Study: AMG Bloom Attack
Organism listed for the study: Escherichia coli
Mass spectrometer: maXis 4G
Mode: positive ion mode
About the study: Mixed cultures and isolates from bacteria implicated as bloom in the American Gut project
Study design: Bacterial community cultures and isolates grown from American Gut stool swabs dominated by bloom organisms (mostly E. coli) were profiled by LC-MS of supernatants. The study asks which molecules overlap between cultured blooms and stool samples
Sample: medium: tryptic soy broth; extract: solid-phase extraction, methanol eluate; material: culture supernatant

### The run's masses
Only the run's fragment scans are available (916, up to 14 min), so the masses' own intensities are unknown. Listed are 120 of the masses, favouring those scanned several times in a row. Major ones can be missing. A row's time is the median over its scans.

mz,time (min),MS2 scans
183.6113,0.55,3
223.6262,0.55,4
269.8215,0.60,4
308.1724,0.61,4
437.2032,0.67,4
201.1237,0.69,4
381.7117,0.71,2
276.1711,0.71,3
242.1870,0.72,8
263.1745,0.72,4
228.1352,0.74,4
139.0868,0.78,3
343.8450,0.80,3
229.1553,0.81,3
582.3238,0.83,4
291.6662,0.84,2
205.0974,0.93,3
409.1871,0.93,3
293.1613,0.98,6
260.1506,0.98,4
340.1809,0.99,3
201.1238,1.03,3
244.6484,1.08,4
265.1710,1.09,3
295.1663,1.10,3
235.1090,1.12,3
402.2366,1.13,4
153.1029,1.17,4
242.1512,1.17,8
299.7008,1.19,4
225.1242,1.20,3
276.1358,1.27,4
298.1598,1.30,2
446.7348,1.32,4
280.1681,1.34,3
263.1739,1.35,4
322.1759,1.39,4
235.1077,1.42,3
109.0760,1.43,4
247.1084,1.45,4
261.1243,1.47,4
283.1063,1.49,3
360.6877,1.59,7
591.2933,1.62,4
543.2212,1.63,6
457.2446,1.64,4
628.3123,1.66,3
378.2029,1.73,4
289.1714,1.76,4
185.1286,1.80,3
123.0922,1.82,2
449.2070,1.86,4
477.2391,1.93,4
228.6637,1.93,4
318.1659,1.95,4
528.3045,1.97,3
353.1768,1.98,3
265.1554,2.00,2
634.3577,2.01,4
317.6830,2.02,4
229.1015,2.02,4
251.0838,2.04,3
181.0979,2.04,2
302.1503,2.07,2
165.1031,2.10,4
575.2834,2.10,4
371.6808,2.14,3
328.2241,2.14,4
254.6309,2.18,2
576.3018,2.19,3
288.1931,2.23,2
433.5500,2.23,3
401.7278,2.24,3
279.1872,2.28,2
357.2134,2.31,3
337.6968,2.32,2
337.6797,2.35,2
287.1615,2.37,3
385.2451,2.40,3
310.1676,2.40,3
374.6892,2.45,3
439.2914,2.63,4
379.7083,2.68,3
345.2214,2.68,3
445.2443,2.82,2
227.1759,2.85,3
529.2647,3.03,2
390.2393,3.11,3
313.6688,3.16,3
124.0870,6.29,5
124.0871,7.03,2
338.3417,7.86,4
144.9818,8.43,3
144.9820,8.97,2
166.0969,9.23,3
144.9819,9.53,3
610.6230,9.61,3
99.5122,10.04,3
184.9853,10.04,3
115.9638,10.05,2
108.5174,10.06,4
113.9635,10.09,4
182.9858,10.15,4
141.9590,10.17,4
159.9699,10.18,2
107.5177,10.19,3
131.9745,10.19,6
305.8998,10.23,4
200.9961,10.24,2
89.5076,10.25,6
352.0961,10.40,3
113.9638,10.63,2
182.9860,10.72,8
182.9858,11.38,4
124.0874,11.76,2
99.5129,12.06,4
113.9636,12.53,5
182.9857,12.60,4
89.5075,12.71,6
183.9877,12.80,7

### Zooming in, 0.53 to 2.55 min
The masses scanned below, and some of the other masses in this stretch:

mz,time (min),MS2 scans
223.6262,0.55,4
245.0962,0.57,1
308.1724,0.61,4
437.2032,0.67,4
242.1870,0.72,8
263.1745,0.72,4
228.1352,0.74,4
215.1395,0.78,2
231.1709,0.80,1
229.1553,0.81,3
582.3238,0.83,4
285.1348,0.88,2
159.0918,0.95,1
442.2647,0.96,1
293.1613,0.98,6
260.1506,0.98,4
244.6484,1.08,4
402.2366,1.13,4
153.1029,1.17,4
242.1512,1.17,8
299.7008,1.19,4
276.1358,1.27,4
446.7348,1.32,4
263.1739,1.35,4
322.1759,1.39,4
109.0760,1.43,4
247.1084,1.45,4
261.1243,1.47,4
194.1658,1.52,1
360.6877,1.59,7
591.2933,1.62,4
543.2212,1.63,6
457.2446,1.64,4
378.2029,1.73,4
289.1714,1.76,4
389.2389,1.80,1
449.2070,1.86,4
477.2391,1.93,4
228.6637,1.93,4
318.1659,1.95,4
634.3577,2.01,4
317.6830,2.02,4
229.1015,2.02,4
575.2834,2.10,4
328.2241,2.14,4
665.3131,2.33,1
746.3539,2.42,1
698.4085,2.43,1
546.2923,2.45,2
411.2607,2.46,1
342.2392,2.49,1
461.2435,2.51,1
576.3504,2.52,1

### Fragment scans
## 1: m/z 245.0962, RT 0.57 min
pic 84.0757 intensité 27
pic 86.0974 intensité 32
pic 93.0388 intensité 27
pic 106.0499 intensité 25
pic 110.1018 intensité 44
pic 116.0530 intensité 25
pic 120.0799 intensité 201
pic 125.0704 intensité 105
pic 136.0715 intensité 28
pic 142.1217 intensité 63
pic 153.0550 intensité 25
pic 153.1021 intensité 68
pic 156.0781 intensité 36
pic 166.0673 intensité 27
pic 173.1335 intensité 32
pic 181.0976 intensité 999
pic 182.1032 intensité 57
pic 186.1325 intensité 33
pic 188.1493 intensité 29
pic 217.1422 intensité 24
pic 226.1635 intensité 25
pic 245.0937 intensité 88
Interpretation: Ion C10H17N2O3S+, likely [M+H]+ of C10H16N2O3S; structure open.
Possible structures for C10H16N2O3S [M+H]+ (probability): Cyclo(L-Pro-OMet), C[S+]([O-])CCC1NC(=O)C2CCCN2C1=O 0.20; CS(=O)CCN1CC(=O)N2CCCC2C1=O 0.03; other 0.77
Peak assignments: m/z 120.0799 C8H10N+; m/z 125.0704 C6H9N2O+; m/z 142.1217 C8H16NO+; m/z 153.1021 C8H13N2O+; m/z 181.0976 C9H13N2O2+; m/z 245.0937 precursor

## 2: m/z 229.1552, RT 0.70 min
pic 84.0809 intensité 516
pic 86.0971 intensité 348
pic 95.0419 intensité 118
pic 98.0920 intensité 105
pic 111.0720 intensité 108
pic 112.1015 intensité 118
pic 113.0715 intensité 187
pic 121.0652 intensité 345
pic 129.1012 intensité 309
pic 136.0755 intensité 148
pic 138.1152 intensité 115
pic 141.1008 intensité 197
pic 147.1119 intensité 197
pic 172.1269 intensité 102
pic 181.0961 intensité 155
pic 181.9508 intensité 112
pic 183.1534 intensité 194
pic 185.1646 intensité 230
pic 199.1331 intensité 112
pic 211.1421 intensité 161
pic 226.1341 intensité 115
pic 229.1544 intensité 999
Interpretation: Ion formula probably C11H21N2O3+.
Peak assignments: m/z 84.0809 C5H10N+; m/z 86.0971 C5H12N+; m/z 113.0715 C5H9N2O+; m/z 121.0652 C8H9O+; m/z 129.1012 C6H13N2O+; m/z 136.0755 C8H10NO+; m/z 141.1008 C7H13N2O+; m/z 147.1119 C6H15N2O2+; m/z 181.0961 C9H13N2O2+; m/z 185.1646 C10H21N2O+; m/z 211.1421 C11H19N2O2+; m/z 229.1544 precursor

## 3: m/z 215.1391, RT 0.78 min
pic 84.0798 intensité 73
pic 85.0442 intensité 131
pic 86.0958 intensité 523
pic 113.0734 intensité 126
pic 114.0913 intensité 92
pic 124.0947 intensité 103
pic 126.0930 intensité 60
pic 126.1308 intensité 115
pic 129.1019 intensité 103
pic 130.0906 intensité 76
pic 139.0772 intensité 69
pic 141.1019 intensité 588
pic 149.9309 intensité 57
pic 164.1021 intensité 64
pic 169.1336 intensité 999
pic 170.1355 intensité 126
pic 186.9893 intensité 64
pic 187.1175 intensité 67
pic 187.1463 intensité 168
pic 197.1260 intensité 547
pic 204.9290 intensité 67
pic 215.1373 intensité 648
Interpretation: Ion C10H19N2O3+, likely [M+H]+ of C10H18N2O3; structure open.
Possible structures for C10H18N2O3 [M+H]+ (probability): CC(C)CC1NC(=O)C(C(C)O)NC1=O 0.21; 3-butan-2-yl-6-(1-hydroxyethyl)piperazine-2,5-dione, CCC(C)C1NC(=O)C(C(C)O)NC1=O (in silico) 0.05; CC(C)CC1NCN(C(C)C(=O)O)C1=O 0.04; other 0.70
Peak assignments: m/z 84.0798 C5H10N+; m/z 86.0958 C5H12N+; m/z 114.0913 C6H12NO+; m/z 129.1019 C6H13N2O+; m/z 141.1019 C7H13N2O+; m/z 169.1336 C9H17N2O+; m/z 197.1260 C10H17N2O2+

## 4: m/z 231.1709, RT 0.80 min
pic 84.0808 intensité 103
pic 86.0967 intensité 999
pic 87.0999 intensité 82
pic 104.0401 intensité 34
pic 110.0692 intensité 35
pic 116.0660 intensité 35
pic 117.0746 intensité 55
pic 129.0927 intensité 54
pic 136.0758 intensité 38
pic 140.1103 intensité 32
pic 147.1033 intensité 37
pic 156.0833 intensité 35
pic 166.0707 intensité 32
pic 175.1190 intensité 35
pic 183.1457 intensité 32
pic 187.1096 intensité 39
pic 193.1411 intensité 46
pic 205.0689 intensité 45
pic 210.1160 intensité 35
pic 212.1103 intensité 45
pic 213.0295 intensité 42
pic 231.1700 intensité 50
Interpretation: Ion C11H23N2O3+, likely [M+H]+ of C11H22N2O3; structure open. Class: Carboxylic acids and derivatives.
Peak assignments: m/z 84.0808 C5H10N+; m/z 86.0967 C5H12N+; m/z 231.1700 precursor

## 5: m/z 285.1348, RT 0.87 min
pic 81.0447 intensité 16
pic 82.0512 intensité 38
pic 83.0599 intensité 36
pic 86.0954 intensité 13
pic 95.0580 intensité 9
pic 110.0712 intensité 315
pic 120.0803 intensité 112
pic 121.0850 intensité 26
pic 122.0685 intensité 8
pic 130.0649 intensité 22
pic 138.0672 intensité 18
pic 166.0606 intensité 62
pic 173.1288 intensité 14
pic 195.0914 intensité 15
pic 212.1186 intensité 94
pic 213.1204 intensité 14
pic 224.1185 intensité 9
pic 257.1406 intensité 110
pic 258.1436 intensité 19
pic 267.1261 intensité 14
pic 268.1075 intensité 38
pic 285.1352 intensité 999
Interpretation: The ion is C15H17N4O2+.
Possible structures (probability): CYCLO(-HIS-PHE), O=C1NC(Cc2cnc[nH]2)C(=O)NC1Cc1ccccc1 as [M+H]+ 0.49; Phe-his, NC(Cc1ccccc1)C(=O)NC(Cc1cnc[nH]1)C(=O)O as [M+H-H2O]+ 0.14; other 0.37
Peak assignments: m/z 81.0447 C4H5N2+; m/z 83.0599 C4H7N2+; m/z 86.0954 C5H12N+; m/z 110.0712 C5H8N3+; m/z 120.0803 C8H10N+; m/z 130.0649 C9H8N+; m/z 166.0606 C7H8N3O2+; m/z 195.0914 C13H11N2+; m/z 212.1186 C13H14N3+; m/z 257.1406 C14H17N4O+; m/z 267.1261 C15H15N4O+; m/z 268.1075 C15H14N3O2+; m/z 285.1352 precursor

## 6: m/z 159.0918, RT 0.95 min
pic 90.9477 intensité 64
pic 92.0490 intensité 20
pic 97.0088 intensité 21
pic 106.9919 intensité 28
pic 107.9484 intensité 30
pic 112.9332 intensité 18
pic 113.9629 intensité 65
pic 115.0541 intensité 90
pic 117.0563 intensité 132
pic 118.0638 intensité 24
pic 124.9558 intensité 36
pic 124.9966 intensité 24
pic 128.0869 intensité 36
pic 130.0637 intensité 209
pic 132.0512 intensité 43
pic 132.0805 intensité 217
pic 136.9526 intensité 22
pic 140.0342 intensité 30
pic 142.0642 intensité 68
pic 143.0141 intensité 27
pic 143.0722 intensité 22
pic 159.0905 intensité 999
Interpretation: Ion C10H11N2+, likely [M+H]+ of C10H10N2; structure open.
Peak assignments: m/z 92.0490 C6H6N+; m/z 115.0541 C9H7+; m/z 118.0638 C8H8N+; m/z 130.0637 C9H8N+; m/z 132.0805 C9H10N+; m/z 142.0642 C10H8N+; m/z 159.0905 precursor

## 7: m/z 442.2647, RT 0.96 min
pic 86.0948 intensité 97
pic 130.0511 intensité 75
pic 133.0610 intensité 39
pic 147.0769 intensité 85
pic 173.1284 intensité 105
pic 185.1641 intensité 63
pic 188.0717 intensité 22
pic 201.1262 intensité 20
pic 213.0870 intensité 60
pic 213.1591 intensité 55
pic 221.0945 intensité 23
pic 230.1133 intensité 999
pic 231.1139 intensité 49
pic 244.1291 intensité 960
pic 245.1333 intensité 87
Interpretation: Ion C20H36N5O6+, likely [M+H]+ of C20H35N5O6; structure open.
Possible structures for C20H35N5O6 [M+H]+ (probability): CCC(C)C(N)C(=O)NC(C(=O)N1CCCC1C(=O)NC(CC(N)=O)C(=O)O)C(C)C (in silico) 0.08; CC(C)CC(N)C(=O)NC(C(=O)N1CCCC1C(=O)NC(CC(N)=O)C(=O)O)C(C)C (in silico) 0.04; other 0.88
Peak assignments: m/z 86.0948 C5H12N+; m/z 130.0511 C5H8NO3+; m/z 147.0769 C5H11N2O3+; m/z 173.1284 C8H17N2O2+; m/z 185.1641 C10H21N2O+; m/z 213.0870 C9H13N2O4+; m/z 213.1591 C11H21N2O2+; m/z 230.1133 C9H16N3O4+; m/z 244.1291 C10H18N3O4+

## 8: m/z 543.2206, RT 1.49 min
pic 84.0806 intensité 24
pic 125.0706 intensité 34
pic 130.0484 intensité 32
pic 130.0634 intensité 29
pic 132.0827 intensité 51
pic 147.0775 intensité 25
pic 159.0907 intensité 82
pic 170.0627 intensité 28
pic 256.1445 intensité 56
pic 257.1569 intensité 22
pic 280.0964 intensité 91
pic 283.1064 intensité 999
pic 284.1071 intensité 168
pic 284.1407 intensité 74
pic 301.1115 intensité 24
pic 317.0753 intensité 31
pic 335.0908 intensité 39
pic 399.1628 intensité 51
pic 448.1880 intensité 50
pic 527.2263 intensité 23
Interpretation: The ion is C28H32N4NaO6+. Another ion of the same compound would help confirm this.
Peak assignments: m/z 159.0907 C10H11N2+; m/z 256.1445 C15H18N3O+; m/z 448.1880 C25H26N3O5+

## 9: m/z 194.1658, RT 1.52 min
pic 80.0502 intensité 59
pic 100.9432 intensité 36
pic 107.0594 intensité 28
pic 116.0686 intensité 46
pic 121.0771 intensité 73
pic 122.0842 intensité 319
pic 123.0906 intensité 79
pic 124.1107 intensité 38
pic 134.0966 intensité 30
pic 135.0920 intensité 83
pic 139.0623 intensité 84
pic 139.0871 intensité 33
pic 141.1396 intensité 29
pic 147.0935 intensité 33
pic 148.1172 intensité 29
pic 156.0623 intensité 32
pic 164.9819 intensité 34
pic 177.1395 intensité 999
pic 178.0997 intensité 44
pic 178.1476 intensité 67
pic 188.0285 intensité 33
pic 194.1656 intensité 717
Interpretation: Ion C11H20N3+, likely [M+H]+ of C11H19N3; structure open.
Peak assignments: m/z 80.0502 C5H6N+; m/z 121.0771 C7H9N2+; m/z 123.0906 C7H11N2+; m/z 135.0920 C8H11N2+; m/z 177.1395 C11H17N2+; m/z 194.1656 precursor

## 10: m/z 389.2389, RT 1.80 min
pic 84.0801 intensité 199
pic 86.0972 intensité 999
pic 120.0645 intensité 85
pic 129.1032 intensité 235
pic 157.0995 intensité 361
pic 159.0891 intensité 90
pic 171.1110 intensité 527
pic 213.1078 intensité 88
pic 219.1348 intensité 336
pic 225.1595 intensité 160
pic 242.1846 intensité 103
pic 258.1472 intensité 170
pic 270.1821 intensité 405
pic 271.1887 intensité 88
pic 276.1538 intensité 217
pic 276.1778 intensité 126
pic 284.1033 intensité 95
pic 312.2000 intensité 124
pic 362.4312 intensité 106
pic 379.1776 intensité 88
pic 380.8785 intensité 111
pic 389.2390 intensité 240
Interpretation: Ion C17H33N4O6+, likely [M+H]+ of C17H32N4O6; structure open.
Peak assignments: m/z 84.0801 C5H10N+; m/z 86.0972 C5H12N+; m/z 120.0645 C4H10NO3+; m/z 129.1032 C6H13N2O+; m/z 157.0995 C12H13+; m/z 171.1110 C8H15N2O2+; m/z 213.1078 C6H17N2O6+; m/z 219.1348 C9H19N2O4+; m/z 225.1595 C12H21N2O2+; m/z 242.1846 C12H24N3O2+; m/z 258.1472 C16H20NO2+; m/z 270.1821 C13H24N3O3+; m/z 276.1538 C11H22N3O5+; m/z 276.1778 C13H26NO5+; m/z 389.2390 precursor

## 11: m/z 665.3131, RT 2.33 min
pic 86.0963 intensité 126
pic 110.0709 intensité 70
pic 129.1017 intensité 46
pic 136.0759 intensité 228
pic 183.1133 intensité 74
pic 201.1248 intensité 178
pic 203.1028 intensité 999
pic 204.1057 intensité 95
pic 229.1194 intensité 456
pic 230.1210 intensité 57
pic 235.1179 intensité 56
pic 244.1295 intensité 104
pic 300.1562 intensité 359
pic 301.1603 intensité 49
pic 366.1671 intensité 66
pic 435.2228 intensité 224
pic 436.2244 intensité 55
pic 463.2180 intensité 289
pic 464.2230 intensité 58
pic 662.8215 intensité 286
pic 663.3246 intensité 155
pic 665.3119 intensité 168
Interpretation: Ion C30H45N6O11+, likely [M+H]+ of C30H44N6O11; structure open.
Peak assignments: m/z 86.0963 C5H12N+; m/z 110.0709 C5H8N3+; m/z 129.1017 C6H13N2O+; m/z 136.0759 C8H10NO+; m/z 183.1133 C9H15N2O2+; m/z 244.1295 C10H18N3O4+; m/z 665.3119 precursor

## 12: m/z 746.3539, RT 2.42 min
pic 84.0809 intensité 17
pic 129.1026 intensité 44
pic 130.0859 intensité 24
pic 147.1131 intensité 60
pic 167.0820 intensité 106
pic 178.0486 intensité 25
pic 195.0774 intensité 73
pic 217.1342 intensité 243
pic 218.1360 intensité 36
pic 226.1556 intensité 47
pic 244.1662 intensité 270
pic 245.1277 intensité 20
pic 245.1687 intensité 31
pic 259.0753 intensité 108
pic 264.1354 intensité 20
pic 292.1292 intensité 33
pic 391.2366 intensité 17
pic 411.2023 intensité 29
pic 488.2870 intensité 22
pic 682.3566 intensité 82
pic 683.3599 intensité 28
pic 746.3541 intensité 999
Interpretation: Ion C35H52N7O9S+, likely [M+H]+ of C35H51N7O9S; structure open.
Possible structures for C35H51N7O9S [M+H]+ (probability): CS(=O)CCC(NC(=O)C1CCC(=O)N1)C(=O)N1CCCC1C(=O)NC(Cc1ccccc1)C(=O)N1CCCC1C(=O)NC(CCCCN)C(=O)O (in silico) 0.21; other 0.79
Peak assignments: m/z 84.0809 C5H10N+; m/z 129.1026 C6H13N2O+; m/z 130.0859 C6H12NO2+; m/z 147.1131 C6H15N2O2+; m/z 167.0820 C8H11N2O2+; m/z 226.1556 C11H20N3O2+; m/z 244.1662 C11H22N3O3+; m/z 245.1277 C14H17N2O2+; m/z 746.3541 precursor

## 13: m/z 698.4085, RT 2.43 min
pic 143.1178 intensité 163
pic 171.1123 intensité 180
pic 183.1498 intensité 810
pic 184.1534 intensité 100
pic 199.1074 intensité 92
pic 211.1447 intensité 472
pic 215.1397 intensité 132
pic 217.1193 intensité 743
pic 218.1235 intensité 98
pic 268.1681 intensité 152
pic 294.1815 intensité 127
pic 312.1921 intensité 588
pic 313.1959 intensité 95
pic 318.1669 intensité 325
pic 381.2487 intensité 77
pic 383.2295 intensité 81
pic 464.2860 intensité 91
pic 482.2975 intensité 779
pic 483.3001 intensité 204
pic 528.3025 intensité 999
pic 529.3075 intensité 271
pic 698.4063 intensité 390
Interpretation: Ion C32H56N7O10+, likely [M+H]+ of C32H55N7O10; structure open.
Peak assignments: m/z 143.1178 C7H15N2O+; m/z 171.1123 C8H15N2O2+; m/z 183.1498 C10H19N2O+; m/z 199.1074 C9H15N2O3+; m/z 211.1447 C11H19N2O2+; m/z 215.1397 C10H19N2O3+; m/z 268.1681 C18H22NO+; m/z 698.4063 precursor

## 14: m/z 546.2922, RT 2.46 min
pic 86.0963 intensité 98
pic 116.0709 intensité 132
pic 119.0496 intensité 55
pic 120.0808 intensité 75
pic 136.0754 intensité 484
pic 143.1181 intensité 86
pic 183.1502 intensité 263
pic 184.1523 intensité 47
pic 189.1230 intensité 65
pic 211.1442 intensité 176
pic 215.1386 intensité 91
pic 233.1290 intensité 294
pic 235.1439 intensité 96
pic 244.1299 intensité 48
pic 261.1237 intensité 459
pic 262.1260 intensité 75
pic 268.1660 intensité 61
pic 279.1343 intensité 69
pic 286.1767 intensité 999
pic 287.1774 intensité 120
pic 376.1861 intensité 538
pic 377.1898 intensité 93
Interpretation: Ion C27H40N5O7+, likely [M+H]+ of C27H39N5O7; structure open.
Peak assignments: m/z 86.0963 C5H12N+; m/z 116.0709 C5H10NO2+; m/z 119.0496 C8H7O+; m/z 120.0808 C8H10N+; m/z 136.0754 C8H10NO+; m/z 143.1181 C7H15N2O+; m/z 183.1502 C10H19N2O+; m/z 189.1230 C8H17N2O3+; m/z 211.1442 C11H19N2O2+; m/z 215.1386 C10H19N2O3+; m/z 233.1290 C13H17N2O2+; m/z 235.1439 C13H19N2O2+; m/z 261.1237 C14H17N2O3+; m/z 268.1660 C13H22N3O3+; m/z 279.1343 C14H19N2O4+

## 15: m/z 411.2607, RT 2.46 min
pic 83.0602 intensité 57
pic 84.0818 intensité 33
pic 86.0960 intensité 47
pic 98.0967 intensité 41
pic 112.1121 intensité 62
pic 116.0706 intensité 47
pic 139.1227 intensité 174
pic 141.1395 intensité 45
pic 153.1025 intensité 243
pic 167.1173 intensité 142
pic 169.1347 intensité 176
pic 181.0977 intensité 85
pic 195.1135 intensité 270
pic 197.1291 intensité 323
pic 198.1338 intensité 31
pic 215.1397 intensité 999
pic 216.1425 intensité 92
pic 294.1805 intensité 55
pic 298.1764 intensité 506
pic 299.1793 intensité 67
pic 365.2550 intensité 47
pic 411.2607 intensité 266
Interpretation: Ion C20H35N4O5+, likely [M+H]+ of C20H34N4O5; structure open.
Peak assignments: m/z 83.0602 C4H7N2+; m/z 86.0960 C5H12N+; m/z 98.0967 C6H12N+; m/z 112.1121 C7H14N+; m/z 116.0706 C5H10NO2+; m/z 139.1227 C8H15N2+; m/z 141.1395 C8H17N2+; m/z 153.1025 C8H13N2O+; m/z 167.1173 C9H15N2O+; m/z 169.1347 C9H17N2O+; m/z 181.0977 C9H13N2O2+; m/z 195.1135 C10H15N2O2+; m/z 197.1291 C10H17N2O2+; m/z 215.1397 C10H19N2O3+; m/z 294.1805 C15H24N3O3+; m/z 365.2550 C19H33N4O3+; m/z 411.2607 precursor

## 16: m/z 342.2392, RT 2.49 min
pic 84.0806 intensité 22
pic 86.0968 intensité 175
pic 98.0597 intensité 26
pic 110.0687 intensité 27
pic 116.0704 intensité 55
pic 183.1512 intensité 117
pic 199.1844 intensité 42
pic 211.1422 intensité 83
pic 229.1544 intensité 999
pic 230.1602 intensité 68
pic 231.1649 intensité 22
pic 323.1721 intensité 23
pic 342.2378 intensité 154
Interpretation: Formula C17H31N3O4, ion [M+H]+. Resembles diprotin A (CCC(C)C(N)C(=O)N1CCCC1C(=O)NC(C(=O)O)C(C)CC) but not peak for peak; possibly an isomer.
Peak assignments: m/z 86.0968 C5H12N+; m/z 98.0597 C5H8NO+; m/z 211.1422 C11H19N2O2+; m/z 229.1544 C11H21N2O3+; m/z 342.2378 precursor

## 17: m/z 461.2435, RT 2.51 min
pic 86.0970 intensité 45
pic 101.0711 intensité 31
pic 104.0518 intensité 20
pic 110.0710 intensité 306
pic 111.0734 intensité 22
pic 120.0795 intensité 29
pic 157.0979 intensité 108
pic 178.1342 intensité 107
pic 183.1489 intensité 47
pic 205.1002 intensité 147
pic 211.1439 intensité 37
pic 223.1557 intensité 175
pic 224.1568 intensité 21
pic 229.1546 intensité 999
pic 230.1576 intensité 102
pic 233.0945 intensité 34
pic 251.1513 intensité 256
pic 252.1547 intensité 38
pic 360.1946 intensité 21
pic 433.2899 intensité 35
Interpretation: Ion C20H37N4O6S+, likely [M+H]+ of C20H36N4O6S; structure open.
Possible structures for C20H36N4O6S [M+H]+ (probability): CCC(C)C(NC(=O)C1CCCN1C(=O)C(CCSC)NC(=O)C(N)C(C)O)C(=O)O (in silico) 0.11; CSCCC(NC(=O)C(N)C(C)O)C(=O)N1CCCC1C(=O)NC(CC(C)C)C(=O)O (in silico) 0.05; other 0.84
Peak assignments: m/z 86.0970 C5H12N+; m/z 110.0710 C5H8N3+; m/z 157.0979 C7H13N2O2+; m/z 178.1342 C10H16N3+; m/z 183.1489 C10H19N2O+; m/z 229.1546 C11H21N2O3+

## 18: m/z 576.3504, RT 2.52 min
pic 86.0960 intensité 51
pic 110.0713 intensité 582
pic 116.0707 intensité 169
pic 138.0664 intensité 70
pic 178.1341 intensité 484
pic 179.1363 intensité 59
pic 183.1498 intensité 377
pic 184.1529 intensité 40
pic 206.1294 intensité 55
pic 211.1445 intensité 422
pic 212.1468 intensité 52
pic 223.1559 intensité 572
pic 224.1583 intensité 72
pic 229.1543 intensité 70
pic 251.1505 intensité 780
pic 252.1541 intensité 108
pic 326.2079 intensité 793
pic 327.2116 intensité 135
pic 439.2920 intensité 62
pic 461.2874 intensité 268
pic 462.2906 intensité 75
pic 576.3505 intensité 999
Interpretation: Ion C28H46N7O6+, likely [M+H]+ of C28H45N7O6; structure open. Class: Polypeptides.
Possible structures for C28H45N7O6 [M+H]+ (probability): CC(C)CC(NC(=O)C1CCCN1C(=O)C(CC(C)C)NC(=O)C(N)Cc1cnc[nH]1)C(=O)N1CCCC1C(=O)O 0.13; CCC(C)C(NC(=O)C1CCCN1C(=O)C(NC(=O)C(N)Cc1cnc[nH]1)C(C)CC)C(=O)N1CCCC1C(=O)O (in silico) 0.04; CCC(C)C(NC(=O)C(N)Cc1cnc[nH]1)C(=O)N1CCCC1C(=O)NC(CC(C)C)C(=O)N1CCCC1C(=O)O (in silico) 0.03; other 0.80
Peak assignments: m/z 86.0960 C5H12N+; m/z 110.0713 C5H8N3+; m/z 116.0707 C5H10NO2+; m/z 138.0664 C6H8N3O+; m/z 178.1341 C10H16N3+; m/z 183.1498 C10H19N2O+; m/z 206.1294 C11H16N3O+; m/z 211.1445 C11H19N2O2+; m/z 223.1559 C11H19N4O+; m/z 229.1543 C11H21N2O3+; m/z 576.3505 precursor

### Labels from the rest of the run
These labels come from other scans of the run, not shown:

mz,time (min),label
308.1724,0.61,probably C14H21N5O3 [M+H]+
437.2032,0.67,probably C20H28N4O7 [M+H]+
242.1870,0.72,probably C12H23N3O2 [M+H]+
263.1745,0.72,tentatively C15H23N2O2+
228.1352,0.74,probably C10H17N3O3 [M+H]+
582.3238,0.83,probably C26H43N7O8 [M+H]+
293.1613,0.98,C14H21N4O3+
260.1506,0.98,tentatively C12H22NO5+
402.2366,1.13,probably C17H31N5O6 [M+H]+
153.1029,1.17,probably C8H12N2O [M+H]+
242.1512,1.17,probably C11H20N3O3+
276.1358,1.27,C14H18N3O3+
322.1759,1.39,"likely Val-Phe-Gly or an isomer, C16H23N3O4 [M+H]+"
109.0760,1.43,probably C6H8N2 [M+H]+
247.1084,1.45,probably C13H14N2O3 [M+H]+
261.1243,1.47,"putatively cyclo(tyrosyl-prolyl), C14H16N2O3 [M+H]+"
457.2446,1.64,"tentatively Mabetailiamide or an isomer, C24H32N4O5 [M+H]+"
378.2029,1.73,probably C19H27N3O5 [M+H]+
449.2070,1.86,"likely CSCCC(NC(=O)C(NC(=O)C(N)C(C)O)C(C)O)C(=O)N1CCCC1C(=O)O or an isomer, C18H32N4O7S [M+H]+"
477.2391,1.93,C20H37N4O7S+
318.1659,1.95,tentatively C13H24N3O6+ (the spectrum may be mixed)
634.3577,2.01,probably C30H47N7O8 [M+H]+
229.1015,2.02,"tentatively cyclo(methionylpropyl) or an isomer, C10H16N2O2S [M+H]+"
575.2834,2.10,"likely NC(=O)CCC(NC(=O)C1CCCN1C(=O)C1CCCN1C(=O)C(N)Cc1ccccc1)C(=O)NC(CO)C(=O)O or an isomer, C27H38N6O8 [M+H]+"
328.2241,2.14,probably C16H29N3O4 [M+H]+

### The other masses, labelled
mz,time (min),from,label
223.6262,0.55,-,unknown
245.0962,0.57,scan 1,probably C10H16N2O3S [M+H]+
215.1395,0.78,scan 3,probably C10H18N2O3 [M+H]+
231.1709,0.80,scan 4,probably C11H22N2O3 [M+H]+
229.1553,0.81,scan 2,tentatively C11H21N2O3+
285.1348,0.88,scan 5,C15H17N4O2+
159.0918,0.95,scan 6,probably C10H10N2 [M+H]+
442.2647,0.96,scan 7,probably C20H35N5O6 [M+H]+
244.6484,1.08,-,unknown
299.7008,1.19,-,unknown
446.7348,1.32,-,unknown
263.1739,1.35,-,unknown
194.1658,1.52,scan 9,probably C11H19N3 [M+H]+
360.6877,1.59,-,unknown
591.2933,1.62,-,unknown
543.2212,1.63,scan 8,probably C28H32N4NaO6+
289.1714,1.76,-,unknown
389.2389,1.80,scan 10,probably C17H32N4O6 [M+H]+
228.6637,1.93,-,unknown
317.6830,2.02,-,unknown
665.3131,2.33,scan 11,probably C30H44N6O11 [M+H]+
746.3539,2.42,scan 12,probably C35H51N7O9S [M+H]+
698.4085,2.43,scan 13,probably C32H55N7O10 [M+H]+
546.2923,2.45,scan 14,probably C27H39N5O7 [M+H]+
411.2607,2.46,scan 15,probably C20H34N4O5 [M+H]+
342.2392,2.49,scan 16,"tentatively diprotin A or an isomer, C17H31N3O4 [M+H]+"
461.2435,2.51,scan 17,probably C20H36N4O6S [M+H]+
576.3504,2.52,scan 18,probably C28H45N7O6 [M+H]+